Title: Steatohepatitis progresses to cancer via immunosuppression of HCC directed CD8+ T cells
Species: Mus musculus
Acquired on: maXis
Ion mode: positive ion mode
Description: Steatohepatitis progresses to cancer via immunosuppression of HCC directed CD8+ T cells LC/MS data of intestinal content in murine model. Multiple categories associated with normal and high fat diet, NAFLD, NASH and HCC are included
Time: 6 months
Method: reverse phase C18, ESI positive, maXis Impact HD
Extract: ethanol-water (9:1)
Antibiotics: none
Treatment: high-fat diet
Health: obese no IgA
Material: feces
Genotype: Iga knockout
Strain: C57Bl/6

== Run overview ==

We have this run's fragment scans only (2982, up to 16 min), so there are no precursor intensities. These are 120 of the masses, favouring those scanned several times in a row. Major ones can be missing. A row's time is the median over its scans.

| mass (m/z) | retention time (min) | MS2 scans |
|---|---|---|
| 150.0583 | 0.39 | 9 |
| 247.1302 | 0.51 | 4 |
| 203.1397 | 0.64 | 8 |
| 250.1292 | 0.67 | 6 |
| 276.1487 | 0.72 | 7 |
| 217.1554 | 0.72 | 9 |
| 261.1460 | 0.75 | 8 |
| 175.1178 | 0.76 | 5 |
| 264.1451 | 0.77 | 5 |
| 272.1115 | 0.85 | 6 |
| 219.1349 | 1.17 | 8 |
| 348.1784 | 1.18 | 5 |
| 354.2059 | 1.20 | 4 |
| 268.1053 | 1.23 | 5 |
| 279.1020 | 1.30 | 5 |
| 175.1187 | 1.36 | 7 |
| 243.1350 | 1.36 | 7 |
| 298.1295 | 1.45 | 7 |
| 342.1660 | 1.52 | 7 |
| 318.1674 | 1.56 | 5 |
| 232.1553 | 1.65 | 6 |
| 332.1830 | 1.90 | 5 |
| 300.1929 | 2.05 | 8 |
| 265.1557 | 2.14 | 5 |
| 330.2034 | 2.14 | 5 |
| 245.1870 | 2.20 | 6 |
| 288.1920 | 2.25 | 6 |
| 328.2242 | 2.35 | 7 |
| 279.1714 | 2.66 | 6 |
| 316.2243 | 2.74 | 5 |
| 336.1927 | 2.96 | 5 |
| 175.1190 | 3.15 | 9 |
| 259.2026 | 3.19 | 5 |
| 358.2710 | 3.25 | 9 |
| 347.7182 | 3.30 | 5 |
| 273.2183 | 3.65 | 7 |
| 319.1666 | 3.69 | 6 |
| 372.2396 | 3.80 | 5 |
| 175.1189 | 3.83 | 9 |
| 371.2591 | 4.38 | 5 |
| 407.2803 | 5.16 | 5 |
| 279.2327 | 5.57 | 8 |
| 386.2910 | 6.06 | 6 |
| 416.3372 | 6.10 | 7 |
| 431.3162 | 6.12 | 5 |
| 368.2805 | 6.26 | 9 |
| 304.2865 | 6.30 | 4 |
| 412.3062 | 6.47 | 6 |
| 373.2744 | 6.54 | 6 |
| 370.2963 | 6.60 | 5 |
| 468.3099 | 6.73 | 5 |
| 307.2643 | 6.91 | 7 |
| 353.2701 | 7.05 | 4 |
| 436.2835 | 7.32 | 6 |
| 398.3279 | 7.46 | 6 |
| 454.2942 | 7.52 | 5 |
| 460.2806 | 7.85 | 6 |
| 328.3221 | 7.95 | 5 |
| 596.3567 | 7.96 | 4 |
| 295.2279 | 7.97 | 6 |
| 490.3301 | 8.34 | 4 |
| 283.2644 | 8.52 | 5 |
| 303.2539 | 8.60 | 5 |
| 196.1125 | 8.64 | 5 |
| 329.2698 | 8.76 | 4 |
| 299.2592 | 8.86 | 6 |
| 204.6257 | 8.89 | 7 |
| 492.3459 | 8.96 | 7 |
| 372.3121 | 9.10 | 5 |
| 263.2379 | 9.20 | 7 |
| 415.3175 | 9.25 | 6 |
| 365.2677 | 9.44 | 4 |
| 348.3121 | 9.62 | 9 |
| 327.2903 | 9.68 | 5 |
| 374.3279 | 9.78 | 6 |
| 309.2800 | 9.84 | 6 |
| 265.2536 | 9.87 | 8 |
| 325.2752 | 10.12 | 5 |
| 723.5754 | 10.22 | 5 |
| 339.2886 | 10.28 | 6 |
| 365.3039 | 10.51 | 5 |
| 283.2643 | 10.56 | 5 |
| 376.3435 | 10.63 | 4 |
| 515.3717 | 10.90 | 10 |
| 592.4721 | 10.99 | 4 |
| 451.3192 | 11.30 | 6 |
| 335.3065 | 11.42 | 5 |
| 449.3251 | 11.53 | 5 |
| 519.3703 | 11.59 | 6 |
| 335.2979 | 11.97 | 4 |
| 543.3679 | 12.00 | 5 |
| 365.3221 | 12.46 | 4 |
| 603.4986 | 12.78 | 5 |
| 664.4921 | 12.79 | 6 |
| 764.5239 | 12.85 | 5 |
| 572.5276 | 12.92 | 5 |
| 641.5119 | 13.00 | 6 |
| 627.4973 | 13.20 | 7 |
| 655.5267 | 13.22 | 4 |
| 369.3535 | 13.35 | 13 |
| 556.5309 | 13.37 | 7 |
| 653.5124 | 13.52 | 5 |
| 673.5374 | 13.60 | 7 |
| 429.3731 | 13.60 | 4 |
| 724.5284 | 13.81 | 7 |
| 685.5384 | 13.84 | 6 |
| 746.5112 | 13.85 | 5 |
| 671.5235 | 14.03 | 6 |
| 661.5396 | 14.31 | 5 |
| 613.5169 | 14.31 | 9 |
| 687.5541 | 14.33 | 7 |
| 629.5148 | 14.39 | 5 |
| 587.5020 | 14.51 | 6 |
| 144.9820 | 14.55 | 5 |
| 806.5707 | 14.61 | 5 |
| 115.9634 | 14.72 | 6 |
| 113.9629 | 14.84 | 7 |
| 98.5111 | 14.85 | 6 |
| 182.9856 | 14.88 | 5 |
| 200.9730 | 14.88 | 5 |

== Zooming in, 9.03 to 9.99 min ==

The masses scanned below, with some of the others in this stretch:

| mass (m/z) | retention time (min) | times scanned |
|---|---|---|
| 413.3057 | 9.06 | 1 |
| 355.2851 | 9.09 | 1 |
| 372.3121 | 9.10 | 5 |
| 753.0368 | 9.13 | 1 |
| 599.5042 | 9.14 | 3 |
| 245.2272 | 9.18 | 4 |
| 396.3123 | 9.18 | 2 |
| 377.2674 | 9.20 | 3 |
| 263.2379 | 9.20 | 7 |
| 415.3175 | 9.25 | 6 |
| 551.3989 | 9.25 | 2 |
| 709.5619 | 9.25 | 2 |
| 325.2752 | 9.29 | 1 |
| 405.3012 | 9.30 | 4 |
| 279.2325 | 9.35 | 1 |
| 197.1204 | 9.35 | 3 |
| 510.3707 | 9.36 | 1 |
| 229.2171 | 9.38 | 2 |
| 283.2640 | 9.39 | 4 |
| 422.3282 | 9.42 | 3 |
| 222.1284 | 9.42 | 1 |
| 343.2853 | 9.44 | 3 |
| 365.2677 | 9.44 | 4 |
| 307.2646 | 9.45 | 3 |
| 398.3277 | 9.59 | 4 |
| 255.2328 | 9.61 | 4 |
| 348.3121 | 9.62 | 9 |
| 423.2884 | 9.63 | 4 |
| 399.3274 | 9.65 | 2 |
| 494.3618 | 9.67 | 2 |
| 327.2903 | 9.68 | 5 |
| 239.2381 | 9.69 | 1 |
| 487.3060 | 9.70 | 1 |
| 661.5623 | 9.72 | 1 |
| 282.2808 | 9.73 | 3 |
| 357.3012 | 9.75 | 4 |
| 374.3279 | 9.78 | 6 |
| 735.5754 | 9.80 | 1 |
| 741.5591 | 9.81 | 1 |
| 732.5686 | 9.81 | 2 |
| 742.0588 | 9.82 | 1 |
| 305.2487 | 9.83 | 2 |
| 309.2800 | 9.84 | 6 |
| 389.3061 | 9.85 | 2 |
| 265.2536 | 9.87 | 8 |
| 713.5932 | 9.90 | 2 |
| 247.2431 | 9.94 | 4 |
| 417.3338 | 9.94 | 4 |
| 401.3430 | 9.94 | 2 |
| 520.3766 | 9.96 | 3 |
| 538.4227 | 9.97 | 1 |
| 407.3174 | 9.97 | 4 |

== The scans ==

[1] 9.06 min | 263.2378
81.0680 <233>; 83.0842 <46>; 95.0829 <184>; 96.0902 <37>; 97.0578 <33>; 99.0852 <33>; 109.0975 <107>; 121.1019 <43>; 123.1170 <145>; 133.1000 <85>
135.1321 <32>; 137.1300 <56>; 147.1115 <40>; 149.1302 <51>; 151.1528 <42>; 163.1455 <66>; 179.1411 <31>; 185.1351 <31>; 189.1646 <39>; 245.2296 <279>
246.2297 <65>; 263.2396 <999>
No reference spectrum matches. Formula: undetermined. Small ions: 123.1170 C9H15+, 121.1019 C9H13+.

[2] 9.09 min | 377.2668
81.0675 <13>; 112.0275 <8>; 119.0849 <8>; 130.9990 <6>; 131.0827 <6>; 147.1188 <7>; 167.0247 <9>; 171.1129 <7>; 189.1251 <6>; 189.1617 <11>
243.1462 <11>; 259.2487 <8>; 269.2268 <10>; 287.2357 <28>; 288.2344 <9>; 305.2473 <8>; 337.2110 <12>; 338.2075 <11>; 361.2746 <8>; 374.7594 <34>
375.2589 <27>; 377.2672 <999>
Ion formula probably C21H38NaO4+.

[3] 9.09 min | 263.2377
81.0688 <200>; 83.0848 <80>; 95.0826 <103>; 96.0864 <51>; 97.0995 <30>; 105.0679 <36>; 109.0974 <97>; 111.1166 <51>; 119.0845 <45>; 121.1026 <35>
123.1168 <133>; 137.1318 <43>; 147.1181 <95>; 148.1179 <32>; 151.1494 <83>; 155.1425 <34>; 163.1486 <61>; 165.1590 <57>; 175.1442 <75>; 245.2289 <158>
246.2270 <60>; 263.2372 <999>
Composition C18H31O+; not identified further. Possibly formed in the source.

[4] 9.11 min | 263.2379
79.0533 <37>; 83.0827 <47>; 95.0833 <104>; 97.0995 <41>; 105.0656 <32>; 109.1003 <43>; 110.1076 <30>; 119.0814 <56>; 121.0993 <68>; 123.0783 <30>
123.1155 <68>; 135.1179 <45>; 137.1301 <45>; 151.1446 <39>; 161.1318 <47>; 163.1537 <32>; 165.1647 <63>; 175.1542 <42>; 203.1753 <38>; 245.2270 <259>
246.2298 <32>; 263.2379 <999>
Composition C18H31O+; not identified further. A better scan would help confirm this.

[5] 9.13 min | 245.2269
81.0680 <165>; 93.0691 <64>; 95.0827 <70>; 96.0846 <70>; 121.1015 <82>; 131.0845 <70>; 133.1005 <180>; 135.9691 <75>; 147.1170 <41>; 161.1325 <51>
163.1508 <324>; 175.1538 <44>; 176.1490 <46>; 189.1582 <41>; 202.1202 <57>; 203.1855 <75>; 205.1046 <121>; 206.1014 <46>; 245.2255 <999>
Ion formula probably C18H29+. A better scan would help confirm this.

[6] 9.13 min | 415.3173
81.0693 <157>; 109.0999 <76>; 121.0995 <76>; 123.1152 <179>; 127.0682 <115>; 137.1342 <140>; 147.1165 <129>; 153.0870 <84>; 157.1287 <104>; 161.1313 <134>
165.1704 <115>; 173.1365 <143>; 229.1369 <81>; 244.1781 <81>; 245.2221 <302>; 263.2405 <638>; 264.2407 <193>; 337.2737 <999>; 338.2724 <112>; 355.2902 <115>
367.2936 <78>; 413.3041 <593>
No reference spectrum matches. Formula: undetermined. Small ions: 147.1165 C11H15+, 81.0693 C6H9+.

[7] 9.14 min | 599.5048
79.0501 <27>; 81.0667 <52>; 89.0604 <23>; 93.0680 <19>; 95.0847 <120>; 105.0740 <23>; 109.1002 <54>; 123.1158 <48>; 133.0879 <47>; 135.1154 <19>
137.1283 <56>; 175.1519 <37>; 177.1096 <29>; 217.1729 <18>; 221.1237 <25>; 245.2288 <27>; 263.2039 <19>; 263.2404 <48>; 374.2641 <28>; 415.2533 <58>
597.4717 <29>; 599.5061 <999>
Ion formula probably C39H67O4+.

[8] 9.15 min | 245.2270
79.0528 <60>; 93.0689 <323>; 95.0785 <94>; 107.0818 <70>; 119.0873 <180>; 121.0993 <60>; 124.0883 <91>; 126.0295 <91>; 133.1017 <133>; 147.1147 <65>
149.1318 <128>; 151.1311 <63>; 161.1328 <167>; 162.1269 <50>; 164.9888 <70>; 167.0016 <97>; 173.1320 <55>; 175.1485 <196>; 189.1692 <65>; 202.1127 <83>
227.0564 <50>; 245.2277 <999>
Ion formula probably C18H29+. Possibly formed in the source.

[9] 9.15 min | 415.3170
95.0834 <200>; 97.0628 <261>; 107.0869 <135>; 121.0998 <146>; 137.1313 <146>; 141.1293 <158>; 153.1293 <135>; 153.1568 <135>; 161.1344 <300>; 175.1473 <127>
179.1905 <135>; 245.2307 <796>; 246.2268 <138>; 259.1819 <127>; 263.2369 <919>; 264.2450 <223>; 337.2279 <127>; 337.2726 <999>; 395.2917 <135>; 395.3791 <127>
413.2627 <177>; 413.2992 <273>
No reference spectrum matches. Formula: undetermined.

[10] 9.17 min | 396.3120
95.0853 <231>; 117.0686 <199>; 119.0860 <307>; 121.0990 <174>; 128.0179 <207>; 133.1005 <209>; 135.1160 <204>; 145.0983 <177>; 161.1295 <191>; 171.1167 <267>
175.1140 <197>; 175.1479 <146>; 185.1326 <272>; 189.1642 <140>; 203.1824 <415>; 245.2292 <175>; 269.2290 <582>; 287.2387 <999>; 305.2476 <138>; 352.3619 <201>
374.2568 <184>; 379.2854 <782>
Ion formula probably C23H42NO4+. A better scan would help confirm this.

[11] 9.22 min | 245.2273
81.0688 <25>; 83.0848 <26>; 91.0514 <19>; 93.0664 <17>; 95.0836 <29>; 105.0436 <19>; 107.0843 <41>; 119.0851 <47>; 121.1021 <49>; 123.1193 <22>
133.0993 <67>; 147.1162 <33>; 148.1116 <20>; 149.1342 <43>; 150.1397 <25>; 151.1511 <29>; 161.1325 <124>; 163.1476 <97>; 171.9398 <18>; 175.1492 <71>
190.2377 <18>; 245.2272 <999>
Ion formula probably C18H29+. A better scan would help confirm this.

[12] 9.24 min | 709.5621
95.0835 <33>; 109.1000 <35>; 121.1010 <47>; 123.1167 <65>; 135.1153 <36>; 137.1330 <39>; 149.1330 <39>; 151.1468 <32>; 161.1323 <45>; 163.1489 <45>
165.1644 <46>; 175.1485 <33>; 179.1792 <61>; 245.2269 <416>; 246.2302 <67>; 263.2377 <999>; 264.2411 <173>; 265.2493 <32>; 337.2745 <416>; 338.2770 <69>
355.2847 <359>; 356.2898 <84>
Composition C42H77O8+; not identified further. (p = 1.00).
Peaks:
  355.2847 C21H39O4+
  337.2745 C21H37O3+
  263.2377 C18H31O+
  245.2269 C18H29+
  179.1792 C13H23+
  165.1644 C12H21+
  163.1489 C12H19+
  161.1323 C12H17+
  123.1167 C9H15+
  121.1010 C9H13+

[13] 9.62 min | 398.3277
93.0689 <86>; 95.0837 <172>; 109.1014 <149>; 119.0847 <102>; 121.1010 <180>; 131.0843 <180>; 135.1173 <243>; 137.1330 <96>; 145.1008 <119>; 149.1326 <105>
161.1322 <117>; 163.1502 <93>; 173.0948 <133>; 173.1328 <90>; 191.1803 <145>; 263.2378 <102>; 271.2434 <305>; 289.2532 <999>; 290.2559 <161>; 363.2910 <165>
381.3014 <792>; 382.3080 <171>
Composition C23H44NO4+; not identified further. (p = 1.00).
Peaks:
  381.3014 C23H41O4+ loss of NH3
  363.2910 C23H39O3+ loss of H2O + NH3
  289.2532 C20H33O+
  271.2434 C20H31+
  263.2378 C18H31O+
  191.1803 C14H23+
  173.1328 C13H17+
  173.0948 C12H13O+
  161.1322 C12H17+
  149.1326 C11H17+
  145.1008 C11H13+
  137.1330 C10H17+
  135.1173 C10H15+
  121.1010 C9H13+
  119.0847 C9H11+
  109.1014 C8H13+
  93.0689 C7H9+

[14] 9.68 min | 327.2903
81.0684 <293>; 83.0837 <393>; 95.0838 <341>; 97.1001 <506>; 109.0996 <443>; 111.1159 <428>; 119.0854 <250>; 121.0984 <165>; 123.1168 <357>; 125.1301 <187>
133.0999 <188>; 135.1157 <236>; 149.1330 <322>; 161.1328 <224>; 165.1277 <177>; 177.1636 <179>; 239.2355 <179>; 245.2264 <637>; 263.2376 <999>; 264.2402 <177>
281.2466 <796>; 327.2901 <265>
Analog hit: FA 18:2 ethyl ester | [M+H]+ | delta +18.0106 | +H2O. That gives C20H39O3+. Most simply water added: a hydrated form, or a less dehydrated ion of the same compound, position undetermined. The formula is firmer than the structure.
Peaks:
  327.2901 C20H39O3+ (precursor)
  281.2466 C18H33O2+ loss of C2H6O
  263.2376 C18H31O+
  245.2264 C18H29+
  239.2355 C16H31O+ loss of C4H8O2
  165.1277 C11H17O+
  161.1328 C12H17+
  149.1330 C11H17+
  135.1157 C10H15+
  123.1168 C9H15+
  119.0854 C9H11+
  111.1159 C8H15+
  97.1001 C7H13+

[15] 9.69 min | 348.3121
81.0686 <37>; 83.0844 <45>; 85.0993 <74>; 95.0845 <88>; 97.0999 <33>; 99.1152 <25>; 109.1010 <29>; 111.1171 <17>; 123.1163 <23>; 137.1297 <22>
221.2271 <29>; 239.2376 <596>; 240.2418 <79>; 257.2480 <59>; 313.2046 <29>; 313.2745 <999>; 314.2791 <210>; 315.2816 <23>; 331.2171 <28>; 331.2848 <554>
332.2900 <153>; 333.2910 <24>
Tentative: MG 16:0 (C19H38O4, [M+NH4]+).
Peaks:
  331.2848 C19H39O4+ loss of NH3
  313.2745 C19H37O3+ loss of H2O + NH3
  257.2480 C16H33O2+ loss of C3H9NO2
  239.2376 C16H31O+
  221.2271 C16H29+
  123.1163 C9H15+
  109.1010 C8H13+
  95.0845 C7H11+
  83.0844 C6H11+

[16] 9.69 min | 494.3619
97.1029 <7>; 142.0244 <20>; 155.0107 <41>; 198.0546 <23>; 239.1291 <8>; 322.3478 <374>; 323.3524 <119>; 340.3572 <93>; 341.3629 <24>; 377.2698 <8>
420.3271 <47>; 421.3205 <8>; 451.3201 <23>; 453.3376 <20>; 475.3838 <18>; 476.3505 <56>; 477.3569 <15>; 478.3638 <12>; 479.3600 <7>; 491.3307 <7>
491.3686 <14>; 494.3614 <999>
Tentative: LPE O-20:1 (C25H52NO6P, [M+H]+).
Peaks:
  494.3614 C25H53NO6P+ (precursor)
  476.3505 C25H51NO5P+ loss of H2O
  340.3572 C22H46NO+
  322.3478 C22H44N+
  155.0107 C3H8O5P+

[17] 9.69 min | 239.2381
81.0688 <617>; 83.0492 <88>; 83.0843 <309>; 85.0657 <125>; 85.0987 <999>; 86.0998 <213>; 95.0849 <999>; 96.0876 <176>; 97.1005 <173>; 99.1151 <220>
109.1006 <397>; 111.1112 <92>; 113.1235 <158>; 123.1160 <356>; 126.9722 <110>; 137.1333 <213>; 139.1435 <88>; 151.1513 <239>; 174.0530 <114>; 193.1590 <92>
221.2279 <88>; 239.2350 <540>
Ion formula probably C16H31O+. A better scan would help confirm this.

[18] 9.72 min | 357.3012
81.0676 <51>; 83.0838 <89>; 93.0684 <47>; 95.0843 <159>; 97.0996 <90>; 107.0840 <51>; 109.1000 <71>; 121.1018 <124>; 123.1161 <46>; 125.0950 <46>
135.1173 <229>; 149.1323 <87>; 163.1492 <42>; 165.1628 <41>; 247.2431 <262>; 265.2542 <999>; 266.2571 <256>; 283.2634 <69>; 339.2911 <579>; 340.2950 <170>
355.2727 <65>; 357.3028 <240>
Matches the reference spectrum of MG 18:1: C21H40O4, ion [M+H]+. Double-bond position and branching are not determined.
Peaks:
  357.3028 C21H41O4+ (precursor)
  339.2911 C21H39O3+ loss of H2O
  283.2634 C18H35O2+ loss of C3H6O2
  247.2431 C18H31+
  165.1628 C12H21+
  149.1323 C11H17+
  135.1173 C10H15+
  125.0950 C8H13O+
  123.1161 C9H15+
  121.1018 C9H13+

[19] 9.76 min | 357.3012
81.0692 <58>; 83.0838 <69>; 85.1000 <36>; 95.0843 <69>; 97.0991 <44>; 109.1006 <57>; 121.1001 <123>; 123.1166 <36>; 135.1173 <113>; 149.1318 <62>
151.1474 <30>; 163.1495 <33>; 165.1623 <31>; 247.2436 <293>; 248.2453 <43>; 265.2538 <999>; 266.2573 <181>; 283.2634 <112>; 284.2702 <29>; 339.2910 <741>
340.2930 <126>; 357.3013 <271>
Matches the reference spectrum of MG 18:1: C21H40O4, ion [M+H]+.
Peaks:
  357.3013 C21H41O4+ (precursor)
  339.2910 C21H39O3+ loss of H2O
  283.2634 C18H35O2+ loss of C3H6O2
  265.2538 C18H33O+ loss of C3H8O3
  151.1474 C11H19+
  149.1318 C11H17+
  135.1173 C10H15+
  123.1166 C9H15+
  121.1001 C9H13+
  109.1006 C8H13+
  81.0692 C6H9+

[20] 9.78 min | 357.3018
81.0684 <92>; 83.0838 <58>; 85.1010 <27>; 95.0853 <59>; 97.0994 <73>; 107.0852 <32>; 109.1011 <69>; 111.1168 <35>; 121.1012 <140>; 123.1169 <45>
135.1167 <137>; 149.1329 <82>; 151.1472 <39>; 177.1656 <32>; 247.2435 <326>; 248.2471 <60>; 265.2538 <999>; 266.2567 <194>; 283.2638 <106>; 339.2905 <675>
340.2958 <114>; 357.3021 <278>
Lipid MG 18:1 (C21H40O4, [M+H]+), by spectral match.
Peaks:
  357.3021 C21H41O4+ (precursor)
  339.2905 C21H39O3+ loss of H2O
  283.2638 C18H35O2+ loss of C3H6O2
  265.2538 C18H33O+ loss of C3H8O3
  151.1472 C11H19+
  149.1329 C11H17+
  135.1167 C10H15+
  123.1169 C9H15+
  121.1012 C9H13+
  111.1168 C8H15+
  109.1011 C8H13+
  107.0852 C8H11+
  95.0853 C7H11+
  85.1010 C6H13+

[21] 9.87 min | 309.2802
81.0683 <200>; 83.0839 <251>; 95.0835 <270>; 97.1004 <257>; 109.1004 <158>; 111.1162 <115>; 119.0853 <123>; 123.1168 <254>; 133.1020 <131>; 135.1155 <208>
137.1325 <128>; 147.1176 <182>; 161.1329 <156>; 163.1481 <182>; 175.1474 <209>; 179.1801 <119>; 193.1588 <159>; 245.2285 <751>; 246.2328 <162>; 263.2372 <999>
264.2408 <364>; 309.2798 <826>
C20H37O2+; most likely C20H36O2 as [M+H]+. No structure assigned. (p = 0.98).
Peaks:
  309.2798 C20H37O2+ (precursor)
  263.2372 C18H31O+ loss of C2H6O
  193.1588 C13H21O+
  179.1801 C13H23+
  163.1481 C12H19+
  161.1329 C12H17+
  147.1176 C11H15+
  137.1325 C10H17+
  133.1020 C10H13+
  123.1168 C9H15+
  119.0853 C9H11+
  111.1162 C8H15+
  109.1004 C8H13+
  97.1004 C7H13+

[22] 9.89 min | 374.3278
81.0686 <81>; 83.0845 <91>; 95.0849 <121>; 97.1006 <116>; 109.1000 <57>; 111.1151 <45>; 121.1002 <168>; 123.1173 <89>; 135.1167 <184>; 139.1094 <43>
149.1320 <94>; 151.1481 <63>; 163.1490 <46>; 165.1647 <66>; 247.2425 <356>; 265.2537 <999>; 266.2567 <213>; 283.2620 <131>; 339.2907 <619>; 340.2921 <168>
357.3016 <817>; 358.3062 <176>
Elutes with scan 18, and the two masses fit one molecule, C21H40O4, as [M+H]+ there and [M+NH4]+ here. [M+NH4]+ of MG 18:1, C21H40O4. (p = 0.93).
Peaks:
  357.3016 C21H41O4+ loss of NH3
  339.2907 C21H39O3+ loss of H2O + NH3
  283.2620 C18H35O2+ loss of C3H9NO2
  265.2537 C18H33O+
  247.2425 C18H31+
  151.1481 C11H19+
  149.1320 C11H17+
  135.1167 C10H15+
  123.1173 C9H15+
  121.1002 C9H13+
  97.1006 C7H13+
  95.0849 C7H11+
  83.0845 C6H11+

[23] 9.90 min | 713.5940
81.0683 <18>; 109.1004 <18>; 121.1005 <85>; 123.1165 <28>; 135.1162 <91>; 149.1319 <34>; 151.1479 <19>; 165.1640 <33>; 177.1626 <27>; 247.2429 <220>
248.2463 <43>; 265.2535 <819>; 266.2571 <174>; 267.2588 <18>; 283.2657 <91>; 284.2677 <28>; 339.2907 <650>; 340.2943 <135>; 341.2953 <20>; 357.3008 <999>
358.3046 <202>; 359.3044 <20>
Composition C42H81O8+; not identified further. (p = 0.99).
Peaks:
  357.3008 C21H41O4+
  339.2907 C21H39O3+
  265.2535 C18H33O+
  247.2429 C18H31+
  135.1162 C10H15+
  121.1005 C9H13+

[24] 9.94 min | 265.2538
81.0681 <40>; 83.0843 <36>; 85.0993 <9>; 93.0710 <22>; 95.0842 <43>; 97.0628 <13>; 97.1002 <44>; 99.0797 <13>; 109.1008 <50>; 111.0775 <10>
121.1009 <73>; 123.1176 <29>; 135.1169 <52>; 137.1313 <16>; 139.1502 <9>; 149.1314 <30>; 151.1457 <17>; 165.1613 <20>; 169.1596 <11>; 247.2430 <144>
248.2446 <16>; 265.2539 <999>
Composition C18H33O+; not identified further. Possibly formed in the source. (p = 1.00).
Peaks:
  265.2539 C18H33O+ (precursor)
  247.2430 C18H31+ loss of H2O
  149.1314 C11H17+
  137.1313 C10H17+
  135.1169 C10H15+
  123.1176 C9H15+
  121.1009 C9H13+
  109.1008 C8H13+
  99.0797 C6H11O+
  97.1002 C7H13+

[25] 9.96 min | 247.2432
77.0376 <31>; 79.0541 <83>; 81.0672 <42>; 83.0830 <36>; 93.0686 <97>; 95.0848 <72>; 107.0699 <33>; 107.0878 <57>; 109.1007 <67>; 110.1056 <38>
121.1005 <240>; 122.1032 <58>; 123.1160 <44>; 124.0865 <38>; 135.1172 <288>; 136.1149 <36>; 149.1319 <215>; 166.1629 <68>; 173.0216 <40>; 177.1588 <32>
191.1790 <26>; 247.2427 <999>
Composition C18H31+; not identified further. Possibly formed in the source. (p = 1.00).
Peaks:
  247.2427 C18H31+ (precursor)
  191.1790 C14H23+ loss of C4H8
  149.1319 C11H17+ loss of C7H14
  135.1172 C10H15+
  123.1160 C9H15+
  121.1005 C9H13+
  109.1007 C8H13+
  95.0848 C7H11+
  79.0541 C6H7+
  77.0376 C6H5+

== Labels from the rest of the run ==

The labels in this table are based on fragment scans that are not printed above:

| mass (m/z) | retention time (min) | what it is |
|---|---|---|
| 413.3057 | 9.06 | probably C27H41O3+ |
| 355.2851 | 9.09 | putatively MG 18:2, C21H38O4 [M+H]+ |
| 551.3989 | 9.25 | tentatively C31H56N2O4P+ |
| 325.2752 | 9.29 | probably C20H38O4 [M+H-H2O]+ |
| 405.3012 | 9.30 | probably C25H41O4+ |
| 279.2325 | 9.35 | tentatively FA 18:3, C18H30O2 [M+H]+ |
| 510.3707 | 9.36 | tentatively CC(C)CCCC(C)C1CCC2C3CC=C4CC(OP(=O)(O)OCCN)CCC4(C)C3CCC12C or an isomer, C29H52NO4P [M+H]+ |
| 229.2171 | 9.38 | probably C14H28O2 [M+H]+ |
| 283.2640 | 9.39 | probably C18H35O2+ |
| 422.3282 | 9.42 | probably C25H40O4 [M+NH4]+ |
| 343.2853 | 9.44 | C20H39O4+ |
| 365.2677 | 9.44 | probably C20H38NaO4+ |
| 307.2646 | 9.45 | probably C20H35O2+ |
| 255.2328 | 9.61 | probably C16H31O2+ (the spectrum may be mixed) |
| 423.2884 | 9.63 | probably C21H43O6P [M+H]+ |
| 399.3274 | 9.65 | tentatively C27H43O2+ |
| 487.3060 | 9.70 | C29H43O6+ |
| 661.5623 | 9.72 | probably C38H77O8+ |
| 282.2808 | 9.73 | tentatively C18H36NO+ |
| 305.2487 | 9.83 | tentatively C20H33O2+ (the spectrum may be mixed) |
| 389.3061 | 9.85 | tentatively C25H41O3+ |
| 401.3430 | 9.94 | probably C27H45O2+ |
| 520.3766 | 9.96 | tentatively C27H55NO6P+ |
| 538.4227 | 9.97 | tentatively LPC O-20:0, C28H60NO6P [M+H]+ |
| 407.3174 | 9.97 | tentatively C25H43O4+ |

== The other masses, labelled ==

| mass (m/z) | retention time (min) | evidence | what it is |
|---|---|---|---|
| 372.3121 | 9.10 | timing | probably [M+NH4]+ of the molecule that gives 355.2851 (putatively MG 18:2) |
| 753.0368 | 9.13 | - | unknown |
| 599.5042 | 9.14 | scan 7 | tentatively C39H67O4+ |
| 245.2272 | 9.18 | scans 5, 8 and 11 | tentatively C18H29+ |
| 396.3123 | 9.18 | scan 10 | tentatively C23H42NO4+ |
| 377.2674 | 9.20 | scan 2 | tentatively C21H38NaO4+ |
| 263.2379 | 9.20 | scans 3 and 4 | probably C18H31O+ |
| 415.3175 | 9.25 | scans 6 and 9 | unknown |
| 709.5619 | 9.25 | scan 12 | C42H77O8+ |
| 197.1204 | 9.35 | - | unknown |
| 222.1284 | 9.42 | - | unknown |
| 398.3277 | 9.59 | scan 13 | C23H44NO4+ |
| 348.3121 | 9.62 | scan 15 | tentatively MG 16:0 or an isomer, C19H38O4 [M+NH4]+ |
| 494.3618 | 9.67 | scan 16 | tentatively LPE O-20:1 or an isomer, C25H52NO6P [M+H]+ |
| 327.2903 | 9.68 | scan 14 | C20H39O3+ |
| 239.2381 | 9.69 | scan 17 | tentatively C16H31O+ |
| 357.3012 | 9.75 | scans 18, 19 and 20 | putatively MG 18:1, C21H40O4 [M+H]+ |
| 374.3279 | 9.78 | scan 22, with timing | probably [M+NH4]+ of the molecule that gives 357.3012 (putatively MG 18:1) |
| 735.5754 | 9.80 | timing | probably [2M+Na]+ of the molecule that gives 357.3012 (putatively MG 18:1) |
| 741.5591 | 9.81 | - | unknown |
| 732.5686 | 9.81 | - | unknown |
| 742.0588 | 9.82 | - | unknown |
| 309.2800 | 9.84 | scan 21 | probably C20H36O2 [M+H]+ |
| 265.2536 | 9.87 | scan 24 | C18H33O+ |
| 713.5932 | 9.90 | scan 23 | C42H81O8+ |
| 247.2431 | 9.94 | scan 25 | C18H31+ |
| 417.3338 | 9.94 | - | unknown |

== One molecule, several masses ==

- At 9.09 min, 2 masses probably come from one molecule, putatively MG 18:2 (C21H38O4): 355.2851 [M+H]+ and 372.3121 [M+NH4]+.
- At 9.75 min, 3 masses probably come from one molecule, putatively MG 18:1 (C21H40O4): 357.3012 [M+H]+, 374.3279 [M+NH4]+ and 735.5754 [2M+Na]+.